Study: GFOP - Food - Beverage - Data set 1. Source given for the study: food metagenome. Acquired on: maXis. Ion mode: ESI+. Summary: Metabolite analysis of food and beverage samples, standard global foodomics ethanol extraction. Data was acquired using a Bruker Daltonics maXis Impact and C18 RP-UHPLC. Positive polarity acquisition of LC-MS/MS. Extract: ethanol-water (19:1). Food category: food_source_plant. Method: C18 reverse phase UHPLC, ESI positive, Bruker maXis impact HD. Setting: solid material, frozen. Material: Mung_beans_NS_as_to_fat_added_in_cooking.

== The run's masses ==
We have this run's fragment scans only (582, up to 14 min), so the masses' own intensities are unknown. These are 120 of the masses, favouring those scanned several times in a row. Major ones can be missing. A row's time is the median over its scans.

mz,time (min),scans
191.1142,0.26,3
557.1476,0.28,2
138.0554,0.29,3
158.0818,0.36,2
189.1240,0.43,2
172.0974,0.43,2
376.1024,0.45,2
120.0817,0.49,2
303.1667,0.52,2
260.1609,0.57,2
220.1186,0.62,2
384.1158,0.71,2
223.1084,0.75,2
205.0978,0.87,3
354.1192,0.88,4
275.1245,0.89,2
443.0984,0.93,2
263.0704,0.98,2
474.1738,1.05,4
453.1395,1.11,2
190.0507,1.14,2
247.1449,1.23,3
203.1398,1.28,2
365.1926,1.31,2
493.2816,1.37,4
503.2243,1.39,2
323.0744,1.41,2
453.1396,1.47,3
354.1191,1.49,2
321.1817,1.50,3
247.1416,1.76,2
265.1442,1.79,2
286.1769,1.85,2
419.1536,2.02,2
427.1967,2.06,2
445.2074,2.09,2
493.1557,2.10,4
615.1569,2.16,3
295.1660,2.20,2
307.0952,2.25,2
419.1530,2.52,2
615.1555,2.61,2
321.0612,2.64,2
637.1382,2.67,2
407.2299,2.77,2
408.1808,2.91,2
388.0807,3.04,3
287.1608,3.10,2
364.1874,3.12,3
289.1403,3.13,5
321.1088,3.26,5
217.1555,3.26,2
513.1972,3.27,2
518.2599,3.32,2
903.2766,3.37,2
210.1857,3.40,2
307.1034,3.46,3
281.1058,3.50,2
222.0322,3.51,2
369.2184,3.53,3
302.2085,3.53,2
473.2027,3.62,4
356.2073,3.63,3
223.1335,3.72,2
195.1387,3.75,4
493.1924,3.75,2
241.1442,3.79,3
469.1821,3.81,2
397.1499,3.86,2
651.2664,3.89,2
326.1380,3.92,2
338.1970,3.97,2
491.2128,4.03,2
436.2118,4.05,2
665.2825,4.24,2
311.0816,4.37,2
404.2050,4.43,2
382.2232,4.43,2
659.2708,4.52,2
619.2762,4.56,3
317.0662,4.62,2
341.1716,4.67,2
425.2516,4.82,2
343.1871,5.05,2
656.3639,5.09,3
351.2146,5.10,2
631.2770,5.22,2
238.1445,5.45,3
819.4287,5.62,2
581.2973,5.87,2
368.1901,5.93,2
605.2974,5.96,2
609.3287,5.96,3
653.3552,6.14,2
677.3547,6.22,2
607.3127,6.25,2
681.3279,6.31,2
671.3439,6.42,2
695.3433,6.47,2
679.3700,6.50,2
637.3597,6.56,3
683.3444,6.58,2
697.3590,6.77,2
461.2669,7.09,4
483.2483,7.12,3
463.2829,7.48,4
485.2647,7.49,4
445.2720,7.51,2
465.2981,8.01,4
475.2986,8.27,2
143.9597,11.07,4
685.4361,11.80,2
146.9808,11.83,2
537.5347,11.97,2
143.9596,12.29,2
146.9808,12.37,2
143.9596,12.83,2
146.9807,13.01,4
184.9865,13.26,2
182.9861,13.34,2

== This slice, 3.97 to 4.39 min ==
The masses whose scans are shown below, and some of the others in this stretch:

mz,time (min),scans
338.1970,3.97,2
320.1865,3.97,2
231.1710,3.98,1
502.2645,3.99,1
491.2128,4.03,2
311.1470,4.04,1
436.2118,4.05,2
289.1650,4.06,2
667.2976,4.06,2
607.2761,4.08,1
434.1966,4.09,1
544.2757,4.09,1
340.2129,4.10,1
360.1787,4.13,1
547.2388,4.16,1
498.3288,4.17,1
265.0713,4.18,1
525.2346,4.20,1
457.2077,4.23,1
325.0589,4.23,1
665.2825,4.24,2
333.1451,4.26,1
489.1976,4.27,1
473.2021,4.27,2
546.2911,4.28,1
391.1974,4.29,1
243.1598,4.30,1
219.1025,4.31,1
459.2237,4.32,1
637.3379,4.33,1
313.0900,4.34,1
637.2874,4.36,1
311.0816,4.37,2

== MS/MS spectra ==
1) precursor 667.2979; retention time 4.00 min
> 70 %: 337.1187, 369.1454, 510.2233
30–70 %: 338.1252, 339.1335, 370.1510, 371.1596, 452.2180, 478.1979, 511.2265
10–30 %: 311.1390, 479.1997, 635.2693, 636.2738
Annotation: C34H43N4O10+; most likely C34H42N4O10 as [M+H]+. No structure assigned. Likely class: Tetrapyrroles and derivatives.
Candidates for C34H42N4O10 [M+H]+, with the chance of each:
- COC(=O)C1C(=O)c2c([nH]c(CC3NC(=O)C(C)=C3CCO)c2C)C1c1[nH]c(CC2NC(=O)C(C(O)CO)=C2C)c(C)c1CCC(=O)O (in silico): 0.16
- something else: 0.84
Annotated peaks:
- 311.1390 = C18H19N2O3+
- 337.1187 = C19H17N2O4+
- 338.1252 = C16H20NO7+
- 369.1454 = C20H21N2O5+
- 478.1979 = C26H28N3O6+

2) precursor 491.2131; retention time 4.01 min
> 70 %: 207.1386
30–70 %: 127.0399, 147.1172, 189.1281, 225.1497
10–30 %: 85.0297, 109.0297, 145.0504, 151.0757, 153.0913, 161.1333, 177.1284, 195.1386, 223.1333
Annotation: Composition C22H35O12+; not identified further.
Annotated peaks:
- 85.0297 = C4H5O2+
- 109.0297 = C6H5O2+
- 127.0399 = C6H7O3+
- 145.0504 = C6H9O4+
- 147.1172 = C11H15+
- 151.0757 = C9H11O2+
- 153.0913 = C9H13O2+
- 161.1333 = C12H17+
- 177.1284 = C12H17O+
- 189.1281 = C13H17O+
- 195.1386 = C12H19O2+
- 207.1386 = C13H19O2+
- 223.1333 = C13H19O3+
- 225.1497 = C13H21O3+

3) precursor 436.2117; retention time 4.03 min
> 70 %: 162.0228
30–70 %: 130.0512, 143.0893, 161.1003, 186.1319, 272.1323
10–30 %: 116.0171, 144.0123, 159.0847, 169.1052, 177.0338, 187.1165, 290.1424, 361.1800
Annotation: C18H34N3O7S+; most likely C18H33N3O7S as [M+H]+. No structure assigned. Likely class: Carboxylic acids and derivatives.
Annotated peaks:
- 116.0171 = C4H6NOS+
- 130.0512 = C5H8NO3+
- 143.0893 = C8H15S+
- 144.0123 = C5H6NO2S+
- 159.0847 = C8H15OS+
- 161.1003 = C8H17OS+
- 162.0228 = C5H8NO3S+
- 169.1052 = C10H17S+
- 186.1319 = C10H20NS+
- 187.1165 = C10H19OS+
- 272.1323 = C13H22NO3S+
- 290.1424 = C13H24NO4S+
- 361.1800 = C16H29N2O5S+ (C2H5NO2 lost)

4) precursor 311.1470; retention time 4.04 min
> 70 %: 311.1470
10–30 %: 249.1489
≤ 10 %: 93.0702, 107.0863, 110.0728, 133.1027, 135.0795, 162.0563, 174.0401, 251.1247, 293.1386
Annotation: Composition C14H24NaO6+; not identified further. This ion alone may not settle the call.

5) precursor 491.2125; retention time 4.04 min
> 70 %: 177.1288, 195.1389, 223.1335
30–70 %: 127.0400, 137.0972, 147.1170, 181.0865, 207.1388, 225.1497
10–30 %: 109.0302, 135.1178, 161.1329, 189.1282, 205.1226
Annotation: Composition C22H35O12+; not identified further.
Annotated peaks:
- 127.0400 = C6H7O3+
- 135.1178 = C10H15+
- 137.0972 = C9H13O+
- 147.1170 = C11H15+
- 161.1329 = C12H17+
- 177.1288 = C12H17O+
- 181.0865 = C10H13O3+
- 189.1282 = C13H17O+
- 195.1389 = C12H19O2+
- 205.1226 = C13H17O2+
- 207.1388 = C13H19O2+
- 223.1335 = C13H19O3+
- 225.1497 = C13H21O3+

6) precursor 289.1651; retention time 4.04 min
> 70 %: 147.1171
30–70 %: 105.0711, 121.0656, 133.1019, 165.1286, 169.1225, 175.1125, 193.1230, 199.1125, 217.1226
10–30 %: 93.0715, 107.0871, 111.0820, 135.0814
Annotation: C14H25O6+; most likely C14H24O6 as [M+H]+. No structure assigned.
Candidates for C14H24O6 [M+H]+, with the chance of each:
- 3,10-dihydroxy-4,9-dimethyldodec-6-enedioic acid, CC(CC=CCC(C)C(O)CC(=O)O)C(O)CC(=O)O: 0.48
- something else: 0.52
Annotated peaks:
- 105.0711 = C8H9+
- 121.0656 = C8H9O+
- 133.1019 = C10H13+
- 135.0814 = C9H11O+
- 147.1171 = C11H15+
- 165.1286 = C11H17O+
- 169.1225 = C10H17O2+
- 175.1125 = C12H15O+
- 193.1230 = C12H17O2+
- 199.1125 = C14H15O+
- 217.1226 = C14H17O2+

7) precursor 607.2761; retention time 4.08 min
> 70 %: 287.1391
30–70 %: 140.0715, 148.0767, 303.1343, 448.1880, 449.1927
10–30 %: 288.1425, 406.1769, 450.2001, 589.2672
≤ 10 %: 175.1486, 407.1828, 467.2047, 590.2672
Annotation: C32H39N4O8+; most likely C32H38N4O8 as [M+H]+. No structure assigned. Likely class: Tetrapyrroles and derivatives.
Annotated peaks:
- 140.0715 = C7H10NO2+
- 148.0767 = C9H10NO+
- 175.1486 = C13H19+
- 287.1391 = C16H19N2O3+
- 303.1343 = C16H19N2O4+
- 406.1769 = C23H24N3O4+
- 448.1880 = C25H26N3O5+
- 449.1927 = C22H29N2O8+
- 450.2001 = C22H30N2O8+•
- 589.2672 = C32H37N4O7+ (H2O lost)

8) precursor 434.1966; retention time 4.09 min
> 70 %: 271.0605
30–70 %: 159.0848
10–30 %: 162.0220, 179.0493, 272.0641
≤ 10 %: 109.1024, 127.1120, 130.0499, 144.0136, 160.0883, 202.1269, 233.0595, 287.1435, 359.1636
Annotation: C18H32N3O7S+; most likely C18H31N3O7S as [M+H]+. No structure assigned. Likely class: Carboxylic acids and derivatives. A better scan would help confirm this.
Candidates for C18H31N3O7S [M+H]+, with the chance of each:
- CCCCCC(=O)CCSCC(NC(=O)CCC(N)C(=O)O)C(=O)NCC(=O)O (in silico): 0.19
- something else: 0.81
Annotated peaks:
- 109.1024 = C8H13+
- 127.1120 = C8H15O+
- 130.0499 = C5H8NO3+
- 159.0848 = C8H15OS+
- 202.1269 = C10H20NOS+
- 271.0605 = C7H15N2O7S+
- 287.1435 = C13H23N2O3S+
- 359.1636 = C16H27N2O5S+ (C2H5NO2 lost)

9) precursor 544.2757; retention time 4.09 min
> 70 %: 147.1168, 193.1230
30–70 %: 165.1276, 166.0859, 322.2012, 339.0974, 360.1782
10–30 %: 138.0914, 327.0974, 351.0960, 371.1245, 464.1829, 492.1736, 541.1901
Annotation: Small ions: 147.1168 C11H15+. No confident formula. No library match.

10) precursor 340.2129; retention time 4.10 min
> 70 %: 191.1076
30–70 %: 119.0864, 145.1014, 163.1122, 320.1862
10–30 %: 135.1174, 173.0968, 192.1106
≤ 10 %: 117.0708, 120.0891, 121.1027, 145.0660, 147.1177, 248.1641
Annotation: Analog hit: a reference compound | CCC1CC2C(=O)CCC2C(C(=O)N=C(C(=O)O)C(C)CC)C1 | [M+H]+ | delta +18.0106 | +H2O. Ion formula C18H30NO5+. The link is tentative.
Annotated peaks:
- 117.0708 = C9H9+
- 119.0864 = C9H11+
- 121.1027 = C9H13+
- 135.1174 = C10H15+
- 145.1014 = C11H13+
- 147.1177 = C11H15+
- 163.1122 = C11H15O+
- 173.0968 = C12H13O+
- 191.1076 = C12H15O2+

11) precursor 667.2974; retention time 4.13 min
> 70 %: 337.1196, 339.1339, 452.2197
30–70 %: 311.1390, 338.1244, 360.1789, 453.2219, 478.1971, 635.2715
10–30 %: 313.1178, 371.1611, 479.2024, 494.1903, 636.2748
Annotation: C34H43N4O10+; most likely C34H42N4O10 as [M+H]+. No structure assigned.
Candidates for C34H42N4O10 [M+H]+, with the chance of each:
- COC(=O)C1C(=O)c2c([nH]c(CC3NC(=O)C(C)=C3CCO)c2C)C1c1[nH]c(CC2NC(=O)C(C(O)CO)=C2C)c(C)c1CCC(=O)O (in silico): 0.16
- something else: 0.84
Annotated peaks:
- 311.1390 = C18H19N2O3+
- 337.1196 = C19H17N2O4+
- 338.1244 = C16H20NO7+
- 339.1339 = C19H19N2O4+
- 360.1789 = C15H26N3O7+
- 371.1611 = C20H23N2O5+
- 452.2197 = C25H30N3O5+
- 494.1903 = C23H30N2O10+•
- 635.2715 = C33H39N4O9+ (CH4O lost)

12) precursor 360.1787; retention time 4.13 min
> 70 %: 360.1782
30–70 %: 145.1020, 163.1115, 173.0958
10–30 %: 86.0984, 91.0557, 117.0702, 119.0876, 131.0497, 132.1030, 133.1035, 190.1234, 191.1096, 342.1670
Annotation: Best ion formula, uncertain: C15H26N3O7+. This spectrum alone may not be enough to confirm it.
Annotated peaks:
- 117.0702 = C9H9+
- 131.0497 = C9H7O+
- 132.1030 = C6H14NO2+
- 145.1020 = C11H13+
- 173.0958 = C10H11N3+•
- 190.1234 = C12H16NO+
- 342.1670 = C15H24N3O6+ (H2O lost)
- 360.1782 = C15H26N3O7+ (precursor)

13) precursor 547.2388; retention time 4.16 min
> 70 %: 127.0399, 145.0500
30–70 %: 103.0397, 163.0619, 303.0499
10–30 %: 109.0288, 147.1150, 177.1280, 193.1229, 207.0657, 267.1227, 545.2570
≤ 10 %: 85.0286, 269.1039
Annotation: Small ions: 127.0399 C6H7O3+, 103.0397 C4H7O3+, 85.0286 C4H5O2+. No confident formula. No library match.

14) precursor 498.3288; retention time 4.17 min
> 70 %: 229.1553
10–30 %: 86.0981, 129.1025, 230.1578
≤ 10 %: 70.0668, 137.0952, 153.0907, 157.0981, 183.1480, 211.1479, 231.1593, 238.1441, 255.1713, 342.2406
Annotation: C24H44N5O6+; most likely C24H43N5O6 as [M+H]+. No structure assigned. A better scan would help confirm this.
Annotated peaks:
- 129.1025 = C6H13N2O+
- 157.0981 = C7H13N2O2+
- 229.1553 = C11H21N2O3+
- 255.1713 = C13H23N2O3+

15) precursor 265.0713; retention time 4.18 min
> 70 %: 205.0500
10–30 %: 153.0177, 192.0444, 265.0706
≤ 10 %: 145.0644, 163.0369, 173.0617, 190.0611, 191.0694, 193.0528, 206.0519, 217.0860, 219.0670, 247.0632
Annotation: Composition C13H13O6+; not identified further.
Annotated peaks:
- 205.0500 = C11H9O4+ (C2H4O2 lost)
- 219.0670 = C12H11O4+ (CH2O2 lost)
- 265.0706 = C13H13O6+ (precursor)

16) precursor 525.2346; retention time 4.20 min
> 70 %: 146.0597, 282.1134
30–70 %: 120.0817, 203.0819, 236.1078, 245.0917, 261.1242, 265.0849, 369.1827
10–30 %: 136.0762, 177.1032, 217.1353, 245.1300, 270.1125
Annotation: Small ions: 120.0817 C8H10N+. Often a marker: 120.0817 (phenylalanine immonium); isomers are possible. No confident formula. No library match.

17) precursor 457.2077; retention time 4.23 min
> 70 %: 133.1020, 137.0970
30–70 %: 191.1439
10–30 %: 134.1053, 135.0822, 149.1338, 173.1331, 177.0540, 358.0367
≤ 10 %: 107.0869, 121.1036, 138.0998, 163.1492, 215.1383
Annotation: C22H33O10+; most likely C22H32O10 as [M+H]+. No structure assigned. Likely class: Fatty Acyls.
Candidates for C22H32O10 [M+H]+, with the chance of each:
- CC1=CC(=O)CC(C)(C)C1C=CC(C)OC1OC(COC(=O)CC(=O)O)C(O)C(O)C1O (in silico): 0.19
- something else: 0.81
Annotated peaks:
- 107.0869 = C8H11+
- 133.1020 = C10H13+
- 137.0970 = C9H13O+
- 149.1338 = C11H17+
- 163.1492 = C12H19+
- 173.1331 = C13H17+
- 191.1439 = C13H19O+

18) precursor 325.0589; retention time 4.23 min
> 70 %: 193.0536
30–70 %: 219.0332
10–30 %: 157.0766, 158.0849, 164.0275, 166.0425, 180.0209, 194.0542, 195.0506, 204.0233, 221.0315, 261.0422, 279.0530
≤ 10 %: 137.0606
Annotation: C14H14ClN2O5+; most likely C14H13ClN2O5 as [M+H]+. No structure assigned.
Candidates for C14H13ClN2O5 [M+H]+, with the chance of each:
- O=C(O)CC(=O)NC(Cc1c[nH]c2cccc(Cl)c12)C(=O)O (in silico): 0.19
- something else: 0.81
Annotated peaks:
- 137.0606 = C8H9O2+
- 157.0766 = C10H9N2+
- 158.0849 = C10H10N2+•
- 164.0275 = C9H7ClN+
- 166.0425 = C9H9ClN+
- 180.0209 = C9H7ClNO+
- 193.0536 = C10H10ClN2+
- 219.0332 = C11H8ClN2O+
- 221.0315 = C10H7NO5+•
- 261.0422 = C13H10ClN2O2+ (CH2O2 + H2O lost)
- 279.0530 = C13H12ClN2O3+ (CH2O2 lost)

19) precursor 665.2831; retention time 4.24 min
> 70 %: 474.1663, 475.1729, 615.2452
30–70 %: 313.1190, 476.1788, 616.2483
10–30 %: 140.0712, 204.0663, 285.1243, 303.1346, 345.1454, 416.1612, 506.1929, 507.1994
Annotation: C34H41N4O10+; most likely C34H40N4O10 as [M+H]+. No structure assigned.
Annotated peaks:
- 140.0712 = C7H10NO2+
- 204.0663 = C11H10NO3+
- 285.1243 = C16H17N2O3+
- 303.1346 = C16H19N2O4+
- 313.1190 = C17H17N2O4+
- 345.1454 = C18H21N2O5+
- 416.1612 = C24H22N3O4+
- 474.1663 = C26H24N3O6+
- 475.1729 = C23H27N2O9+
- 506.1929 = C27H28N3O7+
- 507.1994 = C24H31N2O10+
- 615.2452 = C33H35N4O8+

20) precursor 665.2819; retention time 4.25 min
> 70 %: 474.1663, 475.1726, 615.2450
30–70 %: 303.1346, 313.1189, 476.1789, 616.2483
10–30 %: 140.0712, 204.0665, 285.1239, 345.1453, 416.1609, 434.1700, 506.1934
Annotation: C34H41N4O10+; most likely C34H40N4O10 as [M+H]+. No structure assigned. Likely class: Tetrapyrroles and derivatives.
Annotated peaks:
- 140.0712 = C7H10NO2+
- 204.0665 = C11H10NO3+
- 285.1239 = C16H17N2O3+
- 303.1346 = C16H19N2O4+
- 313.1189 = C17H17N2O4+
- 345.1453 = C18H21N2O5+
- 416.1609 = C24H22N3O4+
- 434.1700 = C21H26N2O8+•
- 474.1663 = C26H24N3O6+
- 475.1726 = C23H27N2O9+
- 506.1934 = C27H28N3O7+
- 615.2450 = C33H35N4O8+

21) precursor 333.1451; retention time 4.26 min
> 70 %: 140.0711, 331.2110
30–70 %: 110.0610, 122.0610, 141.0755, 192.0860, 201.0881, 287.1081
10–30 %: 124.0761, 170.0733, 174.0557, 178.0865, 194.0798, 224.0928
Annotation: Small ions: 122.0610 C7H8NO+, 110.0610 C6H8NO+. No confident formula. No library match.

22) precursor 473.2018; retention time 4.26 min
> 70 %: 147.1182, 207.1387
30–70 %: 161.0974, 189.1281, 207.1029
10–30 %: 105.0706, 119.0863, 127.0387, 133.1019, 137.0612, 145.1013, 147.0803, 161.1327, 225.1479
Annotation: Best ion formula, uncertain: C22H33O11+.
Annotated peaks:
- 105.0706 = C8H9+
- 119.0863 = C9H11+
- 127.0387 = C6H7O3+
- 133.1019 = C10H13+
- 137.0612 = C8H9O2+
- 145.1013 = C11H13+
- 147.0803 = C10H11O+
- 147.1182 = C11H15+
- 161.0974 = C11H13O+
- 161.1327 = C12H17+
- 189.1281 = C13H17O+
- 207.1029 = C12H15O3+
- 207.1387 = C13H19O2+

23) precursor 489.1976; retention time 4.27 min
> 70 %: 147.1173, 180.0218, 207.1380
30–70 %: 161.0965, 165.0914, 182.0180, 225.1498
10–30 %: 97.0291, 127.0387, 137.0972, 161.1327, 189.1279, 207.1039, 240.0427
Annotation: Best ion formula, uncertain: C20H34NaO12+. A better scan would help confirm this.
Annotated peaks:
- 97.0291 = C5H5O2+
- 127.0387 = C6H7O3+
- 137.0972 = C9H13O+
- 147.1173 = C11H15+
- 161.0965 = C11H13O+
- 161.1327 = C12H17+
- 165.0914 = C10H13O2+
- 189.1279 = C13H17O+
- 207.1380 = C13H19O2+
- 225.1498 = C13H21O3+
- 240.0427 = C14H8O4+•

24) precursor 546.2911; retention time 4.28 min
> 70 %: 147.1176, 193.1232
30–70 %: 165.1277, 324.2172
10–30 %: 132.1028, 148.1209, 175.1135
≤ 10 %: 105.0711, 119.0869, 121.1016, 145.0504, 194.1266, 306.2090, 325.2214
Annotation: C26H44NO11+; most likely C26H43NO11 as [M+H]+. No structure assigned.
Annotated peaks:
- 105.0711 = C8H9+
- 119.0869 = C9H11+
- 121.1016 = C9H13+
- 132.1028 = C6H14NO2+
- 145.0504 = C6H9O4+
- 147.1176 = C11H15+
- 165.1277 = C11H17O+
- 175.1135 = C12H15O+
- 193.1232 = C12H17O2+
- 306.2090 = C18H28NO3+
- 324.2172 = C18H30NO4+

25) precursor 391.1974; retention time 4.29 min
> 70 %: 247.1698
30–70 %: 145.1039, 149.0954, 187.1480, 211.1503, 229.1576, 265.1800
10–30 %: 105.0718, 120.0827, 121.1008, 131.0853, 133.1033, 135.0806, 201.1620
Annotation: Small ions: 131.0853 C10H11+. No confident formula. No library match.

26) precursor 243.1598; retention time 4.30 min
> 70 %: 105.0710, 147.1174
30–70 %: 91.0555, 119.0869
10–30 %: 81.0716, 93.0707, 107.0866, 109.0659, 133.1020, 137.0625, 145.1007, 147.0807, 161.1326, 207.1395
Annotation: C13H23O4+; most likely C13H22O4 as [M+H]+. No structure assigned.
Annotated peaks:
- 91.0555 = C7H7+
- 93.0707 = C7H9+
- 105.0710 = C8H9+
- 107.0866 = C8H11+
- 109.0659 = C7H9O+
- 119.0869 = C9H11+
- 133.1020 = C10H13+
- 147.0807 = C10H11O+
- 147.1174 = C11H15+
- 161.1326 = C12H17+
- 207.1395 = C13H19O2+ (2 H2O lost)

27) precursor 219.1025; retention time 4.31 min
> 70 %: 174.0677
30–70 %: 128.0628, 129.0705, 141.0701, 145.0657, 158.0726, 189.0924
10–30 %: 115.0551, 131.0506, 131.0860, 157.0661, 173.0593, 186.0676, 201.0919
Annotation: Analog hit: 5-(3,4-dimethoxyphenyl)penta-2,4-dienoic acid | COc1ccc(C=CC=CC(=O)O)cc1OC | [M+H-H2O]+ | delta +2.0157 | +H2. Ion formula C13H15O3+. The scaffold is a hypothesis.
Annotated peaks:
- 115.0551 = C9H7+
- 128.0628 = C10H8+•
- 129.0705 = C10H9+ (C3H6O3 lost)
- 131.0506 = C9H7O+ (C4H8O2 lost)
- 131.0860 = C10H11+ (C3H4O3 lost)
- 145.0657 = C10H9O+ (C3H6O2 lost)
- 157.0661 = C11H9O+ (C2H6O2 lost)
- 158.0726 = C11H10O+•
- 174.0677 = C11H10O2+•
- 186.0676 = C12H10O2+•
- 189.0924 = C12H13O2+ (CH2O lost)

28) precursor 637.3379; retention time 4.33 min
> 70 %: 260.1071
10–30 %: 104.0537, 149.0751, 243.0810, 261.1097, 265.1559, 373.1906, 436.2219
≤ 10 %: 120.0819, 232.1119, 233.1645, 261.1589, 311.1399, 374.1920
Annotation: C30H49N6O7S+; most likely C30H48N6O7S as [M+H]+. No structure assigned. Likely class: Carboxylic acids and derivatives.
Candidates for C30H48N6O7S [M+H]+, with the chance of each:
- CSCCC(N)C(=O)NC(CCC(N)=O)C(=O)NC(CC(C)C)C(=O)NC(Cc1ccccc1)C(=O)NC(C(=O)O)C(C)C (in silico): 0.09
- CCC(C)C(NC(=O)C(CCC(N)=O)NC(=O)C(N)CCSC)C(=O)NC(Cc1ccccc1)C(=O)NC(C(=O)O)C(C)C (in silico): 0.08
- something else: 0.83
Annotated peaks:
- 104.0537 = C4H10NS+
- 120.0819 = C8H10N+
- 149.0751 = C5H13N2OS+
- 265.1559 = C14H21N2O3+

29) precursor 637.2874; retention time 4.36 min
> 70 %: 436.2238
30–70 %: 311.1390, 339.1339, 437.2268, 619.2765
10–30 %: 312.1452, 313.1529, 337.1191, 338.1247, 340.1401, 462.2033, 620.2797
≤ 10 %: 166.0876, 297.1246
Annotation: Best ion formula, uncertain: C33H41N4O9+. Likely class: Tetrapyrroles and derivatives.
Candidates for C33H40N4O9 [M+H]+, with the chance of each:
- C=CC1=C(C)C(=O)NC1(O)Cc1[nH]c(CC2=C(C)C3C(=O)C(=O)C(=C4NC(C(=O)O)C(C)C4CCC(=O)O)C3N2)c(CC)c1CO: 0.21
- C=CC1=C(C)C(=O)NC1(O)Cc1[nH]c(Cc2[nH]c3c(c2CO)C(=O)CC3=C2NC(C(=O)O)C(C)C2CCC(=O)O)c(CC)c1CO (in silico): 0.03
- something else: 0.76
Annotated peaks:
- 166.0876 = C9H12NO2+
- 297.1246 = C17H17N2O3+
- 311.1390 = C18H19N2O3+
- 313.1529 = C13H21N4O5+
- 337.1191 = C19H17N2O4+
- 338.1247 = C16H20NO7+
- 339.1339 = C19H19N2O4+
- 436.2238 = C25H30N3O4+
- 462.2033 = C26H28N3O5+
- 619.2765 = C33H39N4O8+ (H2O lost)

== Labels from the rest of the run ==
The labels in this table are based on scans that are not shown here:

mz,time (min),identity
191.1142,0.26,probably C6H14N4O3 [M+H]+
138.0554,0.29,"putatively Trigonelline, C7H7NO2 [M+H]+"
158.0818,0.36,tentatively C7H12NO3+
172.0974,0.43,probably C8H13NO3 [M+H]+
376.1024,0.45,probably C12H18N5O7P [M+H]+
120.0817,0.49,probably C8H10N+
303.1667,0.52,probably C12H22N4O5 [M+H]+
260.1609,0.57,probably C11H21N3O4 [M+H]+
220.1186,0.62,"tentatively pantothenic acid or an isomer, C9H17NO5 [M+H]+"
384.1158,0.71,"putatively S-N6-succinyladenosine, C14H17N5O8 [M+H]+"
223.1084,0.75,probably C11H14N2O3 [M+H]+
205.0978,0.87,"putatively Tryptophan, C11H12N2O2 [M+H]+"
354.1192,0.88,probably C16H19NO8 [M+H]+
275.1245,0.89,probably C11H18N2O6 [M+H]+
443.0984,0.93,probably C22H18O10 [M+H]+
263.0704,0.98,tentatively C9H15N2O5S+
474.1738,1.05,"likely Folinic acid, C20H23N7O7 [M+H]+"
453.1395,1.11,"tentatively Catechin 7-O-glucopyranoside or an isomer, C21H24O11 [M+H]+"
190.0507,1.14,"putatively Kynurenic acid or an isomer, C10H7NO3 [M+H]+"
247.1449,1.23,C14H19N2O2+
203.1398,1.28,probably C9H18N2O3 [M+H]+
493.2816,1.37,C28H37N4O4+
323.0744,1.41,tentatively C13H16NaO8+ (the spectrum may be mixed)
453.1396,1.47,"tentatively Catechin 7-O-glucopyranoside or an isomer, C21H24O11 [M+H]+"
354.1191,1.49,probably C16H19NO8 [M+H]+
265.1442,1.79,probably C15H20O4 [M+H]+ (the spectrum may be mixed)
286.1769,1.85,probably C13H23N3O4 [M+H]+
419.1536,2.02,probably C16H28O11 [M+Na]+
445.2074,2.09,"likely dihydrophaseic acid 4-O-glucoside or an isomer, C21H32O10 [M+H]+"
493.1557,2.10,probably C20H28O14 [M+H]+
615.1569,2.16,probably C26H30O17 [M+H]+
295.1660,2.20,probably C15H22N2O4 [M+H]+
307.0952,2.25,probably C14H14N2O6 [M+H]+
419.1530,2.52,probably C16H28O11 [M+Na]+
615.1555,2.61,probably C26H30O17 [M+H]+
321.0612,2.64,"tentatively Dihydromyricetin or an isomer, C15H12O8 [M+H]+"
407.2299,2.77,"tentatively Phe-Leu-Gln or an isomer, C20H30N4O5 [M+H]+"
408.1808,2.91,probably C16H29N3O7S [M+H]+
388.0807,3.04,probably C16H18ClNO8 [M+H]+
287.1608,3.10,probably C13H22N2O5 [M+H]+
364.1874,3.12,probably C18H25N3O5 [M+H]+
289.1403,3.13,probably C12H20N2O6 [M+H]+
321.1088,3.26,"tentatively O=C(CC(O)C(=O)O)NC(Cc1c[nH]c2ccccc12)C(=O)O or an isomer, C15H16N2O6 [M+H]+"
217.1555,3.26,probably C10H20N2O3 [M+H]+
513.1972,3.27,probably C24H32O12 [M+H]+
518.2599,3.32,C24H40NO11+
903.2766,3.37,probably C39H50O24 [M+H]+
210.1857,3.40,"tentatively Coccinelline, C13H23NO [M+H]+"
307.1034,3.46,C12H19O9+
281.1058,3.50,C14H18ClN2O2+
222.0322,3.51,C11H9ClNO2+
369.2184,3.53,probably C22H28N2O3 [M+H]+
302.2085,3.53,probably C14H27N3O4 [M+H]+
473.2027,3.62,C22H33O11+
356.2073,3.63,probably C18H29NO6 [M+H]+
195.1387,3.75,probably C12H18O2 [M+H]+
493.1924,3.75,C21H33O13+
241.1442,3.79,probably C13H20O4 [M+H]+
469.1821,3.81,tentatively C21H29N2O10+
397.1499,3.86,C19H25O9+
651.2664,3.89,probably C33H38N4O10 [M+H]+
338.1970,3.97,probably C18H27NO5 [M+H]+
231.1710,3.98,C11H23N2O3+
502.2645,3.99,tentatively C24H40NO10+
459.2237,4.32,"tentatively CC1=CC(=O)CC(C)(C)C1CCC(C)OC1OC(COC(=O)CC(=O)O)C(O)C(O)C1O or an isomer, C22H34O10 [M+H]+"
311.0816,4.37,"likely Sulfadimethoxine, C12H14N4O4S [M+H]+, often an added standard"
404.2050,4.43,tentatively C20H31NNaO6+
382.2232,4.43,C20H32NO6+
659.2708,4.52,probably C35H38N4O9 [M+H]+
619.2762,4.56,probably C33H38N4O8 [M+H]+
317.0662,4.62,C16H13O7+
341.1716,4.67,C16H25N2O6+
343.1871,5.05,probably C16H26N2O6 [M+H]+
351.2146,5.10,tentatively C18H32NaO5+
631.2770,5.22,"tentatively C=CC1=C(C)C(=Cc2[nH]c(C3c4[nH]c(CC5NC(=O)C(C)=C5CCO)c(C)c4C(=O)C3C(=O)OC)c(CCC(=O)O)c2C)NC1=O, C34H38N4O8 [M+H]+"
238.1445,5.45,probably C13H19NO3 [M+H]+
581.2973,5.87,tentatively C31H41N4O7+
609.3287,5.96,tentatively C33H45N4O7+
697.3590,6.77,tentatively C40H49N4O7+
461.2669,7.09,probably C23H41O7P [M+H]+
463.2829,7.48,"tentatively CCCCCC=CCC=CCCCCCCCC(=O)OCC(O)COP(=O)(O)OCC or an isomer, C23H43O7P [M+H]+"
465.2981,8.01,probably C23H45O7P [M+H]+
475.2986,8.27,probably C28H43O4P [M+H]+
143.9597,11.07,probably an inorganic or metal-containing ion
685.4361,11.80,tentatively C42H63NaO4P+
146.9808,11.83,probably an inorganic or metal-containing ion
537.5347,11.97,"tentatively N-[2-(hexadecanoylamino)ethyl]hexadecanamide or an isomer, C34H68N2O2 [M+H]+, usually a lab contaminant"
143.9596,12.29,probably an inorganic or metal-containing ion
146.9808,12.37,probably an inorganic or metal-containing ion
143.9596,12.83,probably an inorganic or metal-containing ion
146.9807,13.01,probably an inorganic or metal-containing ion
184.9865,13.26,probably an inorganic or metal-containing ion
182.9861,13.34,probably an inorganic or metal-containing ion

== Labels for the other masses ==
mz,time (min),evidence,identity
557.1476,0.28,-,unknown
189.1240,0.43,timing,probably [M+NH4]+ of the molecule that gives 172.0974 (C8H13NO3)
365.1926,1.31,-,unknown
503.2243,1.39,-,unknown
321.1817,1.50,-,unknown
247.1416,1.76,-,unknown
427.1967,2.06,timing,probably [M+H-H2O]+ of the molecule that gives 445.2074 (likely dihydrophaseic acid 4-O-glucoside or an isomer)
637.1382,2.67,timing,probably [M+Na]+ of the molecule that gives 615.1555 (C26H30O17)
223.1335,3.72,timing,probably [M+H-H2O]+ of the molecule that gives 241.1442 (C13H20O4)
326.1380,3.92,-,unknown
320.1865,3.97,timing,probably [M+H-H2O]+ of the molecule that gives 338.1970 (C18H27NO5)
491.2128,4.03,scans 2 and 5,C22H35O12+
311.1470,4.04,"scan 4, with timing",probably [M+Na]+ of the molecule that gives 289.1650 (C14H24O6)
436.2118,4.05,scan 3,probably C18H33N3O7S [M+H]+
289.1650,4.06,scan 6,probably C14H24O6 [M+H]+
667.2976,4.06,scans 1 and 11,probably C34H42N4O10 [M+H]+
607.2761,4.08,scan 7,probably C32H38N4O8 [M+H]+
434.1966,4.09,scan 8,probably C18H31N3O7S [M+H]+
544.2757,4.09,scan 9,unknown
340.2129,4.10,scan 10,C18H30NO5+
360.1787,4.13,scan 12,tentatively C15H26N3O7+
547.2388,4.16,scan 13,unknown
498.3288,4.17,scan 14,probably C24H43N5O6 [M+H]+
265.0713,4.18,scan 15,C13H13O6+
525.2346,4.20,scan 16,unknown
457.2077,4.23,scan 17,probably C22H32O10 [M+H]+
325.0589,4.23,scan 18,probably C14H13ClN2O5 [M+H]+
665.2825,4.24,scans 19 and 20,probably C34H40N4O10 [M+H]+
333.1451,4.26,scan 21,unknown
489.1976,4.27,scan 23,tentatively C20H34NaO12+
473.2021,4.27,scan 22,tentatively C22H33O11+
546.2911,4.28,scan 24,probably C26H43NO11 [M+H]+
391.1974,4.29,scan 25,unknown
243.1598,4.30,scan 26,probably C13H22O4 [M+H]+
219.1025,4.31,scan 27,C13H15O3+
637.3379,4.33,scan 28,probably C30H48N6O7S [M+H]+
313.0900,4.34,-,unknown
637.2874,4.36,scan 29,tentatively C33H41N4O9+
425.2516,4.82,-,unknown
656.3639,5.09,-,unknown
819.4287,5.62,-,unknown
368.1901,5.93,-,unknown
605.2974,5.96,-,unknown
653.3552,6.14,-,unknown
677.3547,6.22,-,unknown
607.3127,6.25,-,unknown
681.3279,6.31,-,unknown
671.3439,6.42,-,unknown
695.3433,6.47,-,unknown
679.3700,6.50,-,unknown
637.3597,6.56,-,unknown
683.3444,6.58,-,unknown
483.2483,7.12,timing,probably [M+Na]+ of the molecule that gives 461.2669 (C23H41O7P)
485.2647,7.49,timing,probably [M+Na]+ of the molecule that gives 463.2829 (tentatively CCCCCC=CCC=CCCCCCCCC(=O)OCC(O)COP(=O)(O)OCC or an isomer)
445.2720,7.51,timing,probably [M+H-H2O]+ of the molecule that gives 463.2829 (tentatively CCCCCC=CCC=CCCCCCCCC(=O)OCC(O)COP(=O)(O)OCC or an isomer)

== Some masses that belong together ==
- At 0.43 min, 2 masses probably come from one molecule, C8H13NO3: 172.0974 [M+H]+ and 189.1240 [M+NH4]+.
- At 2.09 min, 2 masses probably come from one molecule, likely dihydrophaseic acid 4-O-glucoside or an isomer (C21H32O10): 445.2074 [M+H]+ and 427.1967 [M+H-H2O]+.
- At 2.61 min, 2 masses probably come from one molecule, C26H30O17: 615.1555 [M+H]+ and 637.1382 [M+Na]+.
- At 3.79 min, 2 masses probably come from one molecule, C13H20O4: 241.1442 [M+H]+ and 223.1335 [M+H-H2O]+.
- At 3.97 min, 2 masses probably come from one molecule, C18H27NO5: 338.1970 [M+H]+ and 320.1865 [M+H-H2O]+.
- At 4.06 min, 2 masses probably come from one molecule, C14H24O6: 289.1650 [M+H]+ and 311.1470 [M+Na]+.
- At 7.09 min, 2 masses probably come from one molecule, C23H41O7P: 461.2669 [M+H]+ and 483.2483 [M+Na]+.
- At 7.48 min, 3 masses probably come from one molecule, tentatively CCCCCC=CCC=CCCCCCCCC(=O)OCC(O)COP(=O)(O)OCC or an isomer (C23H43O7P): 463.2829 [M+H]+, 485.2647 [M+Na]+ and 445.2720 [M+H-H2O]+.